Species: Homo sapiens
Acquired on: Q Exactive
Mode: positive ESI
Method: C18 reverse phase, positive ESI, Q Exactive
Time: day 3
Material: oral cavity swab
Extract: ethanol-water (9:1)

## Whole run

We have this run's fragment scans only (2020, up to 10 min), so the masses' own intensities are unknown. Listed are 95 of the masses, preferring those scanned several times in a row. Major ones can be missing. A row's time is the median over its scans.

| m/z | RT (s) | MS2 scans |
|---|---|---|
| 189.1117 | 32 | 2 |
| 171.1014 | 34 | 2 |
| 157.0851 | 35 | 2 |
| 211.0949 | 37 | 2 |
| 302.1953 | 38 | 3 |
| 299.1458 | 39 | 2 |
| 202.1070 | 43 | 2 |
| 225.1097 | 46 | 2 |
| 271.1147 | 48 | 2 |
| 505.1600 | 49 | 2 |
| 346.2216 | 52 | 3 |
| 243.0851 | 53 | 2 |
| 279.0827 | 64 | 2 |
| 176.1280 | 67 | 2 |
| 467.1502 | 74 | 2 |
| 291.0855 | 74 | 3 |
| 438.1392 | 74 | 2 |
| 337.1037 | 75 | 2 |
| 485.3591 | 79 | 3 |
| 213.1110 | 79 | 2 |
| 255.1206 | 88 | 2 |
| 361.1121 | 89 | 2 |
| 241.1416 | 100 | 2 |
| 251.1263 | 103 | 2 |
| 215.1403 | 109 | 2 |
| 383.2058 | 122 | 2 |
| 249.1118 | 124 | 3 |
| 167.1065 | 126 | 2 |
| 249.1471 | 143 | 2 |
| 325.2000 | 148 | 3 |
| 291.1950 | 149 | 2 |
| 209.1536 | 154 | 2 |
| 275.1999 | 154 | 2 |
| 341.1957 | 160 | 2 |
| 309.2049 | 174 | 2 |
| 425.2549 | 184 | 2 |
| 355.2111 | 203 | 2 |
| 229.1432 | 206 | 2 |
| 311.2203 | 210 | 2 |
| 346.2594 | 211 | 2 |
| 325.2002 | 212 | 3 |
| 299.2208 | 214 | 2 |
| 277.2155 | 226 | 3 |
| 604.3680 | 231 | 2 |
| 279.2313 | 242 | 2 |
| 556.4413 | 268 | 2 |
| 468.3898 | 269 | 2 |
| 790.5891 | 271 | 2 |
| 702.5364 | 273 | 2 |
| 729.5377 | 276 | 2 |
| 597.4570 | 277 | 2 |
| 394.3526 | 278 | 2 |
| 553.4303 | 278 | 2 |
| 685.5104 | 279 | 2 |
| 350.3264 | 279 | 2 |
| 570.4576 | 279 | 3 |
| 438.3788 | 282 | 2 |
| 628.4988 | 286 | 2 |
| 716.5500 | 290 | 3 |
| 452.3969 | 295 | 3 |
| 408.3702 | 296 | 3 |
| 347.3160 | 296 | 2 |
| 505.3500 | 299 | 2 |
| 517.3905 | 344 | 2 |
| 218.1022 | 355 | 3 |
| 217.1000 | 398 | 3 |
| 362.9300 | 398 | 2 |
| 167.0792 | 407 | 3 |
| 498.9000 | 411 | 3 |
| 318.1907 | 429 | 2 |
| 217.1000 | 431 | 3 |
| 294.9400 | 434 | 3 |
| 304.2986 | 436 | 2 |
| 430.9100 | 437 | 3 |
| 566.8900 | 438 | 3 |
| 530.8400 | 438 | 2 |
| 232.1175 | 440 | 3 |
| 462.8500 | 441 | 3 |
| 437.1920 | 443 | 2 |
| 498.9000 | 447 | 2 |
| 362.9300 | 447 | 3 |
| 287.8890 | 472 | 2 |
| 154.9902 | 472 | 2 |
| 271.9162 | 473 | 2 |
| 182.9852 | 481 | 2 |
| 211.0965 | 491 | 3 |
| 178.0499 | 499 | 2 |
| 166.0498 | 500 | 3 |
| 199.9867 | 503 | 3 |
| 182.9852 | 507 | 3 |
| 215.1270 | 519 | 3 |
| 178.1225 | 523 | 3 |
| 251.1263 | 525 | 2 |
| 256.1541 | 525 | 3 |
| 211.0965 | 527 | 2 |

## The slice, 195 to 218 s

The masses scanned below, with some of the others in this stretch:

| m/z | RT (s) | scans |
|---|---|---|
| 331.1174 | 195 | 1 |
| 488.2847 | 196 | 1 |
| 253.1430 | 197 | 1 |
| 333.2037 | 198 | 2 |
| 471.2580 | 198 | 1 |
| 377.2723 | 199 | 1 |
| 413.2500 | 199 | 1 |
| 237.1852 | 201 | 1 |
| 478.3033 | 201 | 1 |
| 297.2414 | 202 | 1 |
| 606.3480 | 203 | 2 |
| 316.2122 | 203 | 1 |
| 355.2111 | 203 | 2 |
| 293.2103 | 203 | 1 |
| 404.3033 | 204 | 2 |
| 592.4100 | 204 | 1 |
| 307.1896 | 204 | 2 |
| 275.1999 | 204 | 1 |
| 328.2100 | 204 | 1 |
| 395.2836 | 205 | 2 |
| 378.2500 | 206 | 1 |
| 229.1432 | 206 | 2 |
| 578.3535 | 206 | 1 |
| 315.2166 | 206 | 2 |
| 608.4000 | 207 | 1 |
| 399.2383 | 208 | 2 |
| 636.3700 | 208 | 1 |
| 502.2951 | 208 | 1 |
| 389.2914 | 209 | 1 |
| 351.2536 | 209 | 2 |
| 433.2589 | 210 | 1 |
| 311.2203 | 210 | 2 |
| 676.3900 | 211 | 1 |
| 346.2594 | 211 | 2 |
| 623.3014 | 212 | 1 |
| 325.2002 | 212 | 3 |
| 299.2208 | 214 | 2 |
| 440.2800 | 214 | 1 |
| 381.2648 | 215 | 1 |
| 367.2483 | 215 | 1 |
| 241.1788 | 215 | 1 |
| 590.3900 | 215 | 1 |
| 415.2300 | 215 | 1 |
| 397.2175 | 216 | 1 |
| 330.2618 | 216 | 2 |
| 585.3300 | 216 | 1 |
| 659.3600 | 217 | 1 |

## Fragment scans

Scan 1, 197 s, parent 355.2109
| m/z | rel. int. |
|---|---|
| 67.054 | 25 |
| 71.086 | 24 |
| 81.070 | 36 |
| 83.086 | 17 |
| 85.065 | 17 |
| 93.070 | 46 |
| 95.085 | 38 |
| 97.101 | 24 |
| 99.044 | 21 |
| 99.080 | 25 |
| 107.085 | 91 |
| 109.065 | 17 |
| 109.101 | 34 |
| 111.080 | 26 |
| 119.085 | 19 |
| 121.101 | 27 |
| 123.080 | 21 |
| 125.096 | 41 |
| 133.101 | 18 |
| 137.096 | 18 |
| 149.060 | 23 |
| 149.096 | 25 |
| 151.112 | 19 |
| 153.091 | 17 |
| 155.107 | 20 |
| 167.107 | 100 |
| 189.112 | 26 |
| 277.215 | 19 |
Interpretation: Likely formula C19H30O6 ([M+H]+, ion C19H31O6+). Confidence 0.85.
Fragment ions:
- m/z 67.054 C5H7+
- m/z 71.086 C5H11+
- m/z 81.070 C6H9+
- m/z 83.086 C6H11+
- m/z 85.065 C5H9O+
- m/z 93.070 C7H9+
- m/z 95.085 C7H11+
- m/z 97.101 C7H13+
- m/z 99.044 C5H7O2+
- m/z 99.080 C6H11O+
- m/z 107.085 C8H11+
- m/z 109.065 C7H9O+
- m/z 109.101 C8H13+
- m/z 111.080 C7H11O+
- m/z 119.085 C9H11+
- m/z 133.101 C10H13+
- m/z 137.096 C9H13O+
- m/z 149.060 C9H9O2+
- m/z 149.096 C10H13O+
- m/z 151.112 C10H15O+
- m/z 153.091 C9H13O2+
- m/z 155.107 C9H15O2+
- m/z 167.107 C10H15O2+
- m/z 189.112 C9H17O4+
- m/z 277.215 C18H29O2+

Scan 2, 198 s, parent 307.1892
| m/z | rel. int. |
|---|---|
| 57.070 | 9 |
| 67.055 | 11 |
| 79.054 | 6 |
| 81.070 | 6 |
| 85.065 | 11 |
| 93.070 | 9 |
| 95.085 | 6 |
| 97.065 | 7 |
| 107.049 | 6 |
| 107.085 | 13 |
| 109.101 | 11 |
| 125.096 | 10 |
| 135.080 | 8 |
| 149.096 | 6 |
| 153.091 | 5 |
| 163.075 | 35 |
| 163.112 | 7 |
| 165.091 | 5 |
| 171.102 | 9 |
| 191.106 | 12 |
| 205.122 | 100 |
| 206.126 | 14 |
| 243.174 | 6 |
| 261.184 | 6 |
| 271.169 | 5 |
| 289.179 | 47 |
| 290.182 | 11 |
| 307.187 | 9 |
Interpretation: Ion formula C18H27O4+; adduct and structure open. Confidence 1.00.
Fragment ions:
- m/z 57.070 C4H9+
- m/z 67.055 C5H7+
- m/z 79.054 C6H7+
- m/z 81.070 C6H9+
- m/z 85.065 C5H9O+
- m/z 93.070 C7H9+
- m/z 95.085 C7H11+
- m/z 97.065 C6H9O+
- m/z 107.049 C7H7O+
- m/z 107.085 C8H11+
- m/z 109.101 C8H13+
- m/z 149.096 C10H13O+
- m/z 153.091 C9H13O2+
- m/z 163.075 C10H11O2+
- m/z 163.112 C11H15O+
- m/z 165.091 C10H13O2+
- m/z 171.102 C9H15O3+
- m/z 191.106 C12H15O2+
- m/z 205.122 C13H17O2+
- m/z 243.174 C17H23O+
- m/z 261.184 C17H25O2+
- m/z 271.169 C18H23O2+
- m/z 289.179 C18H25O3+
- m/z 307.187 C18H27O4+ precursor

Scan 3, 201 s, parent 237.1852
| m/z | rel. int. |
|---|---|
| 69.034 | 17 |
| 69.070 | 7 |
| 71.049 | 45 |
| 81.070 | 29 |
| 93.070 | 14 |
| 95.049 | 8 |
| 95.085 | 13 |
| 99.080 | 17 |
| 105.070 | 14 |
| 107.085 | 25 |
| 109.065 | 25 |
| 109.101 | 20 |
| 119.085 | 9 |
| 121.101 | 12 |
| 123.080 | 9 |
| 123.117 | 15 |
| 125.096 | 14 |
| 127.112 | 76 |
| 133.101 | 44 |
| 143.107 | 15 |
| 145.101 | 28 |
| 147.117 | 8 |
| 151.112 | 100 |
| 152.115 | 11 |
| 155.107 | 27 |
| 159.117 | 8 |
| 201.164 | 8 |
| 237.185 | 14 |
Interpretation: Ion formula C15H25O2+; adduct and structure open. Confidence 1.00.
Fragment ions:
- m/z 69.034 C4H5O+
- m/z 69.070 C5H9+
- m/z 71.049 C4H7O+
- m/z 81.070 C6H9+
- m/z 93.070 C7H9+
- m/z 95.049 C6H7O+
- m/z 95.085 C7H11+
- m/z 99.080 C6H11O+
- m/z 105.070 C8H9+
- m/z 107.085 C8H11+
- m/z 109.065 C7H9O+
- m/z 109.101 C8H13+
- m/z 119.085 C9H11+
- m/z 123.117 C9H15+
- m/z 127.112 C8H15O+
- m/z 133.101 C10H13+
- m/z 143.107 C8H15O2+
- m/z 147.117 C11H15+
- m/z 151.112 C10H15O+
- m/z 155.107 C9H15O2+
- m/z 159.117 C12H15+
- m/z 201.164 C15H21+
- m/z 237.185 C15H25O2+ precursor

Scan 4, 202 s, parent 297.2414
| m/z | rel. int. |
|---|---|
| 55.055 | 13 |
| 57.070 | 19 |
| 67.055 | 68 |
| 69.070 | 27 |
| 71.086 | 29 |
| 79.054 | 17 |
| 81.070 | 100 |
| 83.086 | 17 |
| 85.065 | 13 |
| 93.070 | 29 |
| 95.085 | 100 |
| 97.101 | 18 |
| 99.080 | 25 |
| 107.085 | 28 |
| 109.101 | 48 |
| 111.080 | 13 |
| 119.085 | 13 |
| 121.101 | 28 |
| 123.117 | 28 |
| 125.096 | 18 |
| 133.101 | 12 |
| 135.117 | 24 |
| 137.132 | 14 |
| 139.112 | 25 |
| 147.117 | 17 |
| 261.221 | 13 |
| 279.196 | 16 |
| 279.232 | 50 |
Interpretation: Ion formula C18H33O3+; adduct and structure open. Confidence 1.00.
Fragment ions:
- m/z 55.055 C4H7+
- m/z 57.070 C4H9+
- m/z 67.055 C5H7+
- m/z 69.070 C5H9+
- m/z 71.086 C5H11+
- m/z 79.054 C6H7+
- m/z 81.070 C6H9+
- m/z 83.086 C6H11+
- m/z 85.065 C5H9O+
- m/z 93.070 C7H9+
- m/z 95.085 C7H11+
- m/z 97.101 C7H13+
- m/z 99.080 C6H11O+
- m/z 107.085 C8H11+
- m/z 109.101 C8H13+
- m/z 111.080 C7H11O+
- m/z 119.085 C9H11+
- m/z 123.117 C9H15+
- m/z 133.101 C10H13+
- m/z 135.117 C10H15+
- m/z 137.132 C10H17+
- m/z 139.112 C9H15O+
- m/z 147.117 C11H15+
- m/z 261.221 C18H29O+
- m/z 279.232 C18H31O2+

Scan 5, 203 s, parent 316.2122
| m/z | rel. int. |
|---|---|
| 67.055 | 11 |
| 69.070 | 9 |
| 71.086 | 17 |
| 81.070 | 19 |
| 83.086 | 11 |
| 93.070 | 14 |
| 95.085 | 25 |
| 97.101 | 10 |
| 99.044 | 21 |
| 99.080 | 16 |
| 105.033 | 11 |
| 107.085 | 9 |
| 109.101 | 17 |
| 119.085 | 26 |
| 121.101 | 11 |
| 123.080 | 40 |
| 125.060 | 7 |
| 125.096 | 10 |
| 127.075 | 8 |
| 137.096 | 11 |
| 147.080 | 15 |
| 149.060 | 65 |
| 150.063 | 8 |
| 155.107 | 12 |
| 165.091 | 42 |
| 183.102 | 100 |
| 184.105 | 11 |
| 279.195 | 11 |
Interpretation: Likely formula C16H26O5 ([M+NH4]+, ion C16H30NO5+). Confidence 0.97.
Fragment ions:
- m/z 67.055 C5H7+
- m/z 69.070 C5H9+
- m/z 71.086 C5H11+
- m/z 81.070 C6H9+
- m/z 83.086 C6H11+
- m/z 93.070 C7H9+
- m/z 95.085 C7H11+
- m/z 97.101 C7H13+
- m/z 99.044 C5H7O2+
- m/z 99.080 C6H11O+
- m/z 105.033 C7H5O+
- m/z 107.085 C8H11+
- m/z 109.101 C8H13+
- m/z 119.085 C9H11+
- m/z 125.060 C7H9O2+
- m/z 127.075 C7H11O2+
- m/z 137.096 C9H13O+
- m/z 147.080 C10H11O+
- m/z 149.060 C9H9O2+
- m/z 155.107 C9H15O2+
- m/z 165.091 C10H13O2+
- m/z 183.102 C10H15O3+

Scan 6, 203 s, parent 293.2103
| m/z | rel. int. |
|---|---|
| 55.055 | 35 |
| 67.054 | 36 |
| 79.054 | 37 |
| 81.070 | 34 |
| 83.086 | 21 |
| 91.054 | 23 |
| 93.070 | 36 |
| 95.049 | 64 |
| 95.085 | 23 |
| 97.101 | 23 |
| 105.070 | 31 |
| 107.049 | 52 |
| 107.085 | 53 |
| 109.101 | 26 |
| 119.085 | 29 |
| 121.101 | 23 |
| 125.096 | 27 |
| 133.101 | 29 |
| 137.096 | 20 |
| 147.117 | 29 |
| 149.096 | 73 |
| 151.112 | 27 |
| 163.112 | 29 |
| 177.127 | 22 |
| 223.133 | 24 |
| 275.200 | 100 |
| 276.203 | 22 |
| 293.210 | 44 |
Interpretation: Ion formula C18H29O3+; adduct and structure open. Confidence 1.00.
Fragment ions:
- m/z 55.055 C4H7+
- m/z 67.054 C5H7+
- m/z 79.054 C6H7+
- m/z 81.070 C6H9+
- m/z 83.086 C6H11+
- m/z 91.054 C7H7+
- m/z 93.070 C7H9+
- m/z 95.049 C6H7O+
- m/z 95.085 C7H11+
- m/z 97.101 C7H13+
- m/z 105.070 C8H9+
- m/z 107.049 C7H7O+
- m/z 107.085 C8H11+
- m/z 109.101 C8H13+
- m/z 119.085 C9H11+
- m/z 133.101 C10H13+
- m/z 137.096 C9H13O+
- m/z 147.117 C11H15+
- m/z 149.096 C10H13O+
- m/z 151.112 C10H15O+
- m/z 163.112 C11H15O+
- m/z 177.127 C12H17O+
- m/z 223.133 C13H19O3+
- m/z 275.200 C18H27O2+
- m/z 293.210 C18H29O3+ precursor

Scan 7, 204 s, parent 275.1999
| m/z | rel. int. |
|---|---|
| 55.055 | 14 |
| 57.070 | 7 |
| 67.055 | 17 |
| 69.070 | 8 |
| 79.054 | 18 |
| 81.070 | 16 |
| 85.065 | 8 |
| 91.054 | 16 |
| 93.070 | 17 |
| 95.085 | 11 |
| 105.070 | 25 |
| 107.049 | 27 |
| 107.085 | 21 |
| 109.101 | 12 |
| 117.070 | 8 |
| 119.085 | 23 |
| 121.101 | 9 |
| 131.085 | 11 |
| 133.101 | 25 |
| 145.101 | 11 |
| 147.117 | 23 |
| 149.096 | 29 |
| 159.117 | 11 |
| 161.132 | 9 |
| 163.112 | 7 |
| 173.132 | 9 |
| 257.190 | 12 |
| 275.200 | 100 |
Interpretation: Ion formula C18H27O2+; adduct and structure open. Confidence 1.00. Class: Fatty Acyls. Possibly formed in the source.
Fragment ions:
- m/z 55.055 C4H7+
- m/z 57.070 C4H9+
- m/z 67.055 C5H7+
- m/z 69.070 C5H9+
- m/z 79.054 C6H7+
- m/z 81.070 C6H9+
- m/z 85.065 C5H9O+
- m/z 91.054 C7H7+
- m/z 93.070 C7H9+
- m/z 95.085 C7H11+
- m/z 105.070 C8H9+
- m/z 107.049 C7H7O+
- m/z 107.085 C8H11+
- m/z 109.101 C8H13+
- m/z 117.070 C9H9+
- m/z 119.085 C9H11+
- m/z 131.085 C10H11+
- m/z 133.101 C10H13+
- m/z 145.101 C11H13+
- m/z 147.117 C11H15+
- m/z 149.096 C10H13O+
- m/z 159.117 C12H15+
- m/z 161.132 C12H17+
- m/z 163.112 C11H15O+
- m/z 173.132 C13H17+
- m/z 257.190 C18H25O+
- m/z 275.200 C18H27O2+ precursor

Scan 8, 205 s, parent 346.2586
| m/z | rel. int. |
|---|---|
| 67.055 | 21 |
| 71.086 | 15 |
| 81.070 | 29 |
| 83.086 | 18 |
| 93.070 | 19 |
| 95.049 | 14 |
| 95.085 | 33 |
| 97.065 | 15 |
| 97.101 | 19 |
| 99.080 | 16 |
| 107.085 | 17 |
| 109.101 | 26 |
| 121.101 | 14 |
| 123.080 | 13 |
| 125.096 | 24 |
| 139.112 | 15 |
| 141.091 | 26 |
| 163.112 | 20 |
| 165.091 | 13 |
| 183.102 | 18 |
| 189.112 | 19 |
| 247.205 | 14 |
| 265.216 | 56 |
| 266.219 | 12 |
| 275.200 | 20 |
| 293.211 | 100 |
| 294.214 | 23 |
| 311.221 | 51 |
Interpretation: Likely formula C18H32O5 ([M+NH4]+, ion C18H36NO5+). Confidence 0.99.
Fragment ions:
- m/z 67.055 C5H7+
- m/z 71.086 C5H11+
- m/z 81.070 C6H9+
- m/z 83.086 C6H11+
- m/z 93.070 C7H9+
- m/z 95.049 C6H7O+
- m/z 95.085 C7H11+
- m/z 97.065 C6H9O+
- m/z 97.101 C7H13+
- m/z 99.080 C6H11O+
- m/z 107.085 C8H11+
- m/z 109.101 C8H13+
- m/z 139.112 C9H15O+
- m/z 141.091 C8H13O2+
- m/z 163.112 C11H15O+
- m/z 165.091 C10H13O2+
- m/z 183.102 C10H15O3+
- m/z 189.112 C9H17O4+
- m/z 247.205 C17H27O+
- m/z 265.216 C17H29O2+
- m/z 275.200 C18H27O2+
- m/z 293.211 C18H29O3+
- m/z 311.221 C18H31O4+

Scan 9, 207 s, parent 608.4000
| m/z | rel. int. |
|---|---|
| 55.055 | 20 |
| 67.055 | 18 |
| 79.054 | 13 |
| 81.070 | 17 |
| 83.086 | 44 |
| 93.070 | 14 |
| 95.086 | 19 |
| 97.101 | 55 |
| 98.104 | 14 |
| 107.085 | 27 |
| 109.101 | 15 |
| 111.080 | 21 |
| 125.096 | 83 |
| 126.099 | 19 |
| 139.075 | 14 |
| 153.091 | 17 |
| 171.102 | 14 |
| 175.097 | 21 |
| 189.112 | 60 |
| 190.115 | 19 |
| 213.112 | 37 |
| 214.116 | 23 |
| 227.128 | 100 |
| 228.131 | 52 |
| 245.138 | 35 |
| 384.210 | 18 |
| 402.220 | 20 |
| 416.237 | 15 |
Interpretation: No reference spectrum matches. No confident formula. By mass alone: 171.102 C9H15O3+, 109.101 C8H13+, 107.085 C8H11+, 97.101 C7H13+, 95.086 C7H11+, 93.070 C7H9+, 83.086 C6H11+, 81.070 C6H9+, 79.054 C6H7+, 67.055 C5H7+, 55.055 C4H7+.

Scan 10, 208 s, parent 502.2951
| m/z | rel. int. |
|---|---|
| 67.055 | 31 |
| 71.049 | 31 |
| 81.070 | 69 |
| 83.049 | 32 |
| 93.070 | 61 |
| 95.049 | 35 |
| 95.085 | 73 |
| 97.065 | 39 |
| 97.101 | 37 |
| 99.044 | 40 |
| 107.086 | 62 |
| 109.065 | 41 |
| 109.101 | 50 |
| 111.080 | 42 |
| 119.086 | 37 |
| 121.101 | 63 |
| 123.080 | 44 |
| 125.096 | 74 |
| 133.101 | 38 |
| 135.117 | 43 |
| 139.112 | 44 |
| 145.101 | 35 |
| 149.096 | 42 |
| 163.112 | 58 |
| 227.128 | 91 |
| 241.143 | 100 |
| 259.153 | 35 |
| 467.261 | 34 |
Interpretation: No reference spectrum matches. Ranked ion formulas (unconfirmed): C32H40NO4+ 0.48. Mass differences fit H2O + NH3 to 467.261. By mass alone: 145.101 C11H13+, 135.117 C10H15+, 133.101 C10H13+, 119.086 C9H11+, 109.101 C8H13+, 107.086 C8H11+, 97.101 C7H13+, 95.085 C7H11+, 93.070 C7H9+, 81.070 C6H9+, 71.049 C4H7O+, 67.055 C5H7+.

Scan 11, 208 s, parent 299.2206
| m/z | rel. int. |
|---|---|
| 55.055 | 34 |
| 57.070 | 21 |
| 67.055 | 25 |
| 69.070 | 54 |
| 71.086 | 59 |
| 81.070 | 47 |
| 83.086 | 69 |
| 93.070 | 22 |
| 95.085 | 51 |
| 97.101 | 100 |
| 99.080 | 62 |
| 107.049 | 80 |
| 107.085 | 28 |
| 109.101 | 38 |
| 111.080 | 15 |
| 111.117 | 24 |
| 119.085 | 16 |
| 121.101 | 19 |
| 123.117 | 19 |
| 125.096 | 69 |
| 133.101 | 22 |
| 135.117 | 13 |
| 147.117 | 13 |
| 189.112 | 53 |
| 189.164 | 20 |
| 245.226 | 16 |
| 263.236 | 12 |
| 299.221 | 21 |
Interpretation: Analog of FA 18:2;O; mass difference +1.9793, +O -CH2. (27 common, 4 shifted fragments) Formula C17H30O4, [M+H]+. The link is tentative.
Fragment ions:
- m/z 55.055 C4H7+
- m/z 57.070 C4H9+
- m/z 67.055 C5H7+
- m/z 69.070 C5H9+
- m/z 71.086 C5H11+
- m/z 81.070 C6H9+
- m/z 83.086 C6H11+
- m/z 93.070 C7H9+
- m/z 95.085 C7H11+
- m/z 97.101 C7H13+
- m/z 99.080 C6H11O+
- m/z 107.049 C7H7O+
- m/z 107.085 C8H11+
- m/z 109.101 C8H13+
- m/z 111.080 C7H11O+
- m/z 111.117 C8H15+
- m/z 119.085 C9H11+
- m/z 123.117 C9H15+
- m/z 133.101 C10H13+
- m/z 135.117 C10H15+
- m/z 147.117 C11H15+
- m/z 189.112 C9H17O4+
- m/z 299.221 C17H31O4+ precursor

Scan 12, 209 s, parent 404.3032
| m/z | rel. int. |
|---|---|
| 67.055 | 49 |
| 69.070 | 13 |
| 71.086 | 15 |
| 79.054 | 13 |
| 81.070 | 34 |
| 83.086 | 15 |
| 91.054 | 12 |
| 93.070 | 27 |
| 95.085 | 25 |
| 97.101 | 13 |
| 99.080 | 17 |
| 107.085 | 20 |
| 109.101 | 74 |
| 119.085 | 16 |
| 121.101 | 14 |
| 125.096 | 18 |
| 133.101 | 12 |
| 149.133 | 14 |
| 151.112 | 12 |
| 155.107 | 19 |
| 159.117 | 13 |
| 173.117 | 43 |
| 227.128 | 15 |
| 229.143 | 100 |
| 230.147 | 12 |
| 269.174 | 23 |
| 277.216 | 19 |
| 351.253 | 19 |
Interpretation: Likely formula C21H38O6 ([M+NH4]+, ion C21H42NO6+). Confidence 0.98.
Fragment ions:
- m/z 67.055 C5H7+
- m/z 69.070 C5H9+
- m/z 71.086 C5H11+
- m/z 79.054 C6H7+
- m/z 81.070 C6H9+
- m/z 83.086 C6H11+
- m/z 91.054 C7H7+
- m/z 93.070 C7H9+
- m/z 95.085 C7H11+
- m/z 97.101 C7H13+
- m/z 99.080 C6H11O+
- m/z 107.085 C8H11+
- m/z 109.101 C8H13+
- m/z 119.085 C9H11+
- m/z 133.101 C10H13+
- m/z 149.133 C11H17+
- m/z 151.112 C10H15O+
- m/z 155.107 C9H15O2+
- m/z 159.117 C12H15+
- m/z 173.117 C9H17O3+
- m/z 229.143 C12H21O4+
- m/z 277.216 C18H29O2+
- m/z 351.253 C21H35O4+

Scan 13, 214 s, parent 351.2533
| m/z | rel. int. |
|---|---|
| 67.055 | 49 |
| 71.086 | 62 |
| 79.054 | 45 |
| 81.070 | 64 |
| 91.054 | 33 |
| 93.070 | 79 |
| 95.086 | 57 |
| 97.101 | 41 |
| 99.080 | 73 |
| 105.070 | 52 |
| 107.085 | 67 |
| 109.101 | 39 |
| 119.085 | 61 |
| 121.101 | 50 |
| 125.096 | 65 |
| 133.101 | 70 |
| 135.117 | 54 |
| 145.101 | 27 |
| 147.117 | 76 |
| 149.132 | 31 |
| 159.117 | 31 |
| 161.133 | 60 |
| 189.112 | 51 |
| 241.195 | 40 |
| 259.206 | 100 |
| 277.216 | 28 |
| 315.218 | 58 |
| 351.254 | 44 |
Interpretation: Likely formula C21H34O4 ([M+H]+, ion C21H35O4+). Confidence 0.90.
Fragment ions:
- m/z 67.055 C5H7+
- m/z 71.086 C5H11+
- m/z 79.054 C6H7+
- m/z 81.070 C6H9+
- m/z 91.054 C7H7+
- m/z 93.070 C7H9+
- m/z 95.086 C7H11+
- m/z 97.101 C7H13+
- m/z 99.080 C6H11O+
- m/z 105.070 C8H9+
- m/z 107.085 C8H11+
- m/z 109.101 C8H13+
- m/z 119.085 C9H11+
- m/z 133.101 C10H13+
- m/z 135.117 C10H15+
- m/z 145.101 C11H13+
- m/z 147.117 C11H15+
- m/z 149.132 C11H17+
- m/z 159.117 C12H15+
- m/z 161.133 C12H17+
- m/z 189.112 C9H17O4+
- m/z 241.195 C18H25+
- m/z 259.206 C18H27O+
- m/z 277.216 C18H29O2+
- m/z 351.254 C21H35O4+ precursor

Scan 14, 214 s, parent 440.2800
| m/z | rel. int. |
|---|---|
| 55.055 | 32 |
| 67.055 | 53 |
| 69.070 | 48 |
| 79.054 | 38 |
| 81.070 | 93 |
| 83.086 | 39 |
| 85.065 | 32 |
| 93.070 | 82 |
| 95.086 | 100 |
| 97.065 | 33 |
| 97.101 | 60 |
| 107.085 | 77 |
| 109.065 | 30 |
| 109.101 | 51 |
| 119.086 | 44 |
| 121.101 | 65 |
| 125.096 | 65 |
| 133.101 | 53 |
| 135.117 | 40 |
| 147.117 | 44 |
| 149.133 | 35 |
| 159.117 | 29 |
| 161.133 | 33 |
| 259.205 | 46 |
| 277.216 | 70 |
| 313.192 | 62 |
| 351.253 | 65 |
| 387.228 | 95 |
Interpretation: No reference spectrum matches. No confident formula. By mass alone: 161.133 C12H17+, 159.117 C12H15+, 149.133 C11H17+, 147.117 C11H15+, 135.117 C10H15+, 133.101 C10H13+, 119.086 C9H11+, 109.101 C8H13+, 107.085 C8H11+, 97.101 C7H13+, 95.086 C7H11+, 93.070 C7H9+, 85.065 C5H9O+, 83.086 C6H11+, 81.070 C6H9+, 79.054 C6H7+, 69.070 C5H9+, 67.055 C5H7+, 55.055 C4H7+.

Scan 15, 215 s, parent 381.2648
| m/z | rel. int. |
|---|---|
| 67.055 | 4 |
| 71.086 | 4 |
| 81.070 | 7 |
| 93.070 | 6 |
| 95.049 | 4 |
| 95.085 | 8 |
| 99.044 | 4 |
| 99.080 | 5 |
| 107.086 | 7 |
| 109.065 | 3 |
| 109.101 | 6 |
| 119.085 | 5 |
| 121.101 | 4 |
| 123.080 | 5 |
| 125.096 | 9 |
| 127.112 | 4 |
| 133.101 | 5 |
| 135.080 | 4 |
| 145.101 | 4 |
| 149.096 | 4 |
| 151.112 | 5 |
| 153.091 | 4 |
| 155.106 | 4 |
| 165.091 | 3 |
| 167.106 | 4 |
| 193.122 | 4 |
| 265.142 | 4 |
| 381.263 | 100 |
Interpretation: Tentative composition C22H37O5+. Confidence 0.64.
Fragment ions:
- m/z 67.055 C5H7+
- m/z 71.086 C5H11+
- m/z 81.070 C6H9+
- m/z 93.070 C7H9+
- m/z 95.049 C6H7O+
- m/z 95.085 C7H11+
- m/z 99.044 C5H7O2+
- m/z 99.080 C6H11O+
- m/z 107.086 C8H11+
- m/z 109.065 C7H9O+
- m/z 109.101 C8H13+
- m/z 119.085 C9H11+
- m/z 127.112 C8H15O+
- m/z 133.101 C10H13+
- m/z 145.101 C11H13+
- m/z 149.096 C10H13O+
- m/z 151.112 C10H15O+
- m/z 153.091 C9H13O2+
- m/z 155.106 C9H15O2+
- m/z 165.091 C10H13O2+
- m/z 167.106 C10H15O2+
- m/z 193.122 C12H17O2+
- m/z 265.142 C15H21O4+
- m/z 381.263 C22H37O5+ precursor

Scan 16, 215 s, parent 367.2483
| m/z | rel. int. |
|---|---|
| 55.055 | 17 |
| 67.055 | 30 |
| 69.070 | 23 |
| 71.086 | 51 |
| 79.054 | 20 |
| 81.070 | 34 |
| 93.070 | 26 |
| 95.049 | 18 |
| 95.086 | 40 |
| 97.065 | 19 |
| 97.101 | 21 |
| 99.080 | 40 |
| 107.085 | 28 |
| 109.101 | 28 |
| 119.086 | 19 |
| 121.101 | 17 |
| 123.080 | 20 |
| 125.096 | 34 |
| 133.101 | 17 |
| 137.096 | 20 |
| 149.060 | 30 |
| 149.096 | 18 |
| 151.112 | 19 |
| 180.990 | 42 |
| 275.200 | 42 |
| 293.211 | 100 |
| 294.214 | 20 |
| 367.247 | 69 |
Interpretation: Tentative composition C21H35O5+. Confidence 0.54.
Fragment ions:
- m/z 55.055 C4H7+
- m/z 67.055 C5H7+
- m/z 69.070 C5H9+
- m/z 71.086 C5H11+
- m/z 79.054 C6H7+
- m/z 81.070 C6H9+
- m/z 93.070 C7H9+
- m/z 95.049 C6H7O+
- m/z 95.086 C7H11+
- m/z 97.065 C6H9O+
- m/z 97.101 C7H13+
- m/z 99.080 C6H11O+
- m/z 107.085 C8H11+
- m/z 109.101 C8H13+
- m/z 119.086 C9H11+
- m/z 133.101 C10H13+
- m/z 137.096 C9H13O+
- m/z 149.060 C9H9O2+
- m/z 149.096 C10H13O+
- m/z 151.112 C10H15O+
- m/z 275.200 C18H27O2+
- m/z 293.211 C18H29O3+
- m/z 367.247 C21H35O5+ precursor

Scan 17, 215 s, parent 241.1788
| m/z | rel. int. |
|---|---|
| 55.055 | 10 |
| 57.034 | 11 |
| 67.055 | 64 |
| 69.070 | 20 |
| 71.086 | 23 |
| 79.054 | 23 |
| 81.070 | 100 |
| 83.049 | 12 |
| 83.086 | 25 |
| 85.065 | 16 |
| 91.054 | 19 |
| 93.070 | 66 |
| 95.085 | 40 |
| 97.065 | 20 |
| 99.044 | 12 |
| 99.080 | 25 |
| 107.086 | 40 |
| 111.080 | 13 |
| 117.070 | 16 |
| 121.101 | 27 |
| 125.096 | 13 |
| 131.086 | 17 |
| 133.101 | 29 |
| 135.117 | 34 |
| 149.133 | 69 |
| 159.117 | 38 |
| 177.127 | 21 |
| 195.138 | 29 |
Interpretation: A weak lead: FA 12:2;O ethyl ester, C14H24O3, [M+H]+. Confidence 0.67.
Fragment ions:
- m/z 55.055 C4H7+
- m/z 57.034 C3H5O+
- m/z 67.055 C5H7+
- m/z 69.070 C5H9+
- m/z 71.086 C5H11+
- m/z 79.054 C6H7+
- m/z 81.070 C6H9+
- m/z 83.049 C5H7O+
- m/z 83.086 C6H11+
- m/z 85.065 C5H9O+
- m/z 91.054 C7H7+
- m/z 93.070 C7H9+
- m/z 95.085 C7H11+
- m/z 97.065 C6H9O+
- m/z 99.044 C5H7O2+
- m/z 99.080 C6H11O+
- m/z 107.086 C8H11+
- m/z 111.080 C7H11O+
- m/z 117.070 C9H9+
- m/z 131.086 C10H11+
- m/z 135.117 C10H15+
- m/z 149.133 C11H17+
- m/z 159.117 C12H15+
- m/z 177.127 C12H17O+
- m/z 195.138 C12H19O2+

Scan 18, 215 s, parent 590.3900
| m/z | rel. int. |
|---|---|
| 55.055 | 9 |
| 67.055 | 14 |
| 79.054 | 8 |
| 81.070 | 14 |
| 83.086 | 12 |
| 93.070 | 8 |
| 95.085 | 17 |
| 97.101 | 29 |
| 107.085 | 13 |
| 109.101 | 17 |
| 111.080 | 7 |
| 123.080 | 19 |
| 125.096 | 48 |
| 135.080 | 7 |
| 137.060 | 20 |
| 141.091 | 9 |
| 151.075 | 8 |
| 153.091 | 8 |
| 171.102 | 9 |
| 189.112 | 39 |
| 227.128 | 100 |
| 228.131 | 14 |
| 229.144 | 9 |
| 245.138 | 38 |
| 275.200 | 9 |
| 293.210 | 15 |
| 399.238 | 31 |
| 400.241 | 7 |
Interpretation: Tentative composition C30H56NO10+. Another ion of the same compound would help confirm this. Confidence 0.67.
Fragment ions:
- m/z 55.055 C4H7+
- m/z 67.055 C5H7+
- m/z 79.054 C6H7+
- m/z 81.070 C6H9+
- m/z 83.086 C6H11+
- m/z 93.070 C7H9+
- m/z 95.085 C7H11+
- m/z 97.101 C7H13+
- m/z 107.085 C8H11+
- m/z 109.101 C8H13+
- m/z 111.080 C7H11O+
- m/z 137.060 C8H9O2+
- m/z 141.091 C8H13O2+
- m/z 151.075 C9H11O2+
- m/z 153.091 C9H13O2+
- m/z 171.102 C9H15O3+
- m/z 189.112 C9H17O4+
- m/z 227.128 C12H19O4+
- m/z 229.144 C12H21O4+
- m/z 245.138 C12H21O5+
- m/z 275.200 C18H27O2+
- m/z 293.210 C18H29O3+
- m/z 399.238 C21H35O7+

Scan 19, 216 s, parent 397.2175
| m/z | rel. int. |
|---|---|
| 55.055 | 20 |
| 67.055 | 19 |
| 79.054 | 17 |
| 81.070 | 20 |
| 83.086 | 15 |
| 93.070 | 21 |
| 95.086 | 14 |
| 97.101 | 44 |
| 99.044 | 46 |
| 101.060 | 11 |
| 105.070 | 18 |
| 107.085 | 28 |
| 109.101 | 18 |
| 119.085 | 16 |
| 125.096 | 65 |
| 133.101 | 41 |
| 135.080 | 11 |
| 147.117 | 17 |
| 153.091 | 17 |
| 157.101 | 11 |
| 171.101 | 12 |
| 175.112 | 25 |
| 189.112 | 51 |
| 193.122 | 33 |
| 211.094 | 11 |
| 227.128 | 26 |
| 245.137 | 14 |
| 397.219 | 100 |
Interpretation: Tentative composition C19H34NaO7+. Another ion of the same compound would help confirm this. Confidence 0.50.
Fragment ions:
- m/z 55.055 C4H7+
- m/z 67.055 C5H7+
- m/z 79.054 C6H7+
- m/z 81.070 C6H9+
- m/z 83.086 C6H11+
- m/z 93.070 C7H9+
- m/z 95.086 C7H11+
- m/z 97.101 C7H13+
- m/z 99.044 C5H7O2+
- m/z 101.060 C5H9O2+
- m/z 105.070 C8H9+
- m/z 107.085 C8H11+
- m/z 109.101 C8H13+
- m/z 119.085 C9H11+
- m/z 133.101 C10H13+
- m/z 147.117 C11H15+
- m/z 153.091 C9H13O2+
- m/z 157.101 C12H13+
- m/z 171.101 C9H15O3+
- m/z 175.112 C12H15O+
- m/z 189.112 C9H17O4+
- m/z 193.122 C12H17O2+
- m/z 211.094 C9H16NaO4+
- m/z 227.128 C12H19O4+
- m/z 397.219 C19H34NaO7+ precursor

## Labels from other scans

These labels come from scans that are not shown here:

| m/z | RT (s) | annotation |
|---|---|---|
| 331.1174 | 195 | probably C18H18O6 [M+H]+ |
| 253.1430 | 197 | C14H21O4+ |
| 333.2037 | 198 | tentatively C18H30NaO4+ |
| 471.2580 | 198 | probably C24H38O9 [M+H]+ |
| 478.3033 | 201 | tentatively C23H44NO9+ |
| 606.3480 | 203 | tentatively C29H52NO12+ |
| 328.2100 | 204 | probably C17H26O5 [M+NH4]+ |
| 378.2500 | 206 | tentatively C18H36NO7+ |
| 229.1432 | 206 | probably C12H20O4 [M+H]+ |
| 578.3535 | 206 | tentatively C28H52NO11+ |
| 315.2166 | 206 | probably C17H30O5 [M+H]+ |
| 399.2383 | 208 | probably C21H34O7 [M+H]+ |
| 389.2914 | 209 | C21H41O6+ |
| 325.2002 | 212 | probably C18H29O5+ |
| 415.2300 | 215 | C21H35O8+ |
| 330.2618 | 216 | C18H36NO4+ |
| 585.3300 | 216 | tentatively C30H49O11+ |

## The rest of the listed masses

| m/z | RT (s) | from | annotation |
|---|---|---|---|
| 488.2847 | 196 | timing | probably [M+NH4]+ of the molecule that gives 471.2580 (C24H38O9) |
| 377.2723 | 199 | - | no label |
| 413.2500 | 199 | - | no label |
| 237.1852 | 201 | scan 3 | C15H25O2+ |
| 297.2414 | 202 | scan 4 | C18H33O3+ |
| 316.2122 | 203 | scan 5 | probably C16H26O5 [M+NH4]+ |
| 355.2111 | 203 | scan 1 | probably C19H30O6 [M+H]+ |
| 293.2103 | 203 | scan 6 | C18H29O3+ |
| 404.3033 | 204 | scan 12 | probably C21H38O6 [M+NH4]+ |
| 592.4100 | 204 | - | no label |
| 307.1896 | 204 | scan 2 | C18H27O4+ |
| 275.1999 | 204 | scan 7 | C18H27O2+ |
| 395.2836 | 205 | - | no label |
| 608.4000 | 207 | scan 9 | no label |
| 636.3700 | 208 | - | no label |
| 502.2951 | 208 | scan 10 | no label |
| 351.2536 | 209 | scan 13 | probably C21H34O4 [M+H]+ |
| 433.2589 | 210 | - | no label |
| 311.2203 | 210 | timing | probably [M+H-H2O]+ of the molecule that gives 346.2594 (C18H32O5) |
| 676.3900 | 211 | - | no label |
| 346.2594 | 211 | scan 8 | probably C18H32O5 [M+NH4]+ |
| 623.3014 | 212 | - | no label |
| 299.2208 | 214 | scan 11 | probably C17H30O4 [M+H]+ |
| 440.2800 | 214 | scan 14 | no label |
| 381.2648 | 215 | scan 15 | tentatively C22H37O5+ |
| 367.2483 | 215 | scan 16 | tentatively C21H35O5+ |
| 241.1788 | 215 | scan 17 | tentatively FA 12:2;O ethyl ester, C14H24O3 [M+H]+ |
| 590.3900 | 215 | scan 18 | tentatively C30H56NO10+ |
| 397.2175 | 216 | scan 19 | tentatively C19H34NaO7+ |
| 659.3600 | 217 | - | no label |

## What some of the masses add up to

- At 198 s, 2 masses probably come from one molecule, C24H38O9: 471.2580 [M+H]+ and 488.2847 [M+NH4]+.
- At 211 s, 2 masses probably come from one molecule, C18H32O5: 346.2594 [M+NH4]+ and 311.2203 [M+H-H2O]+.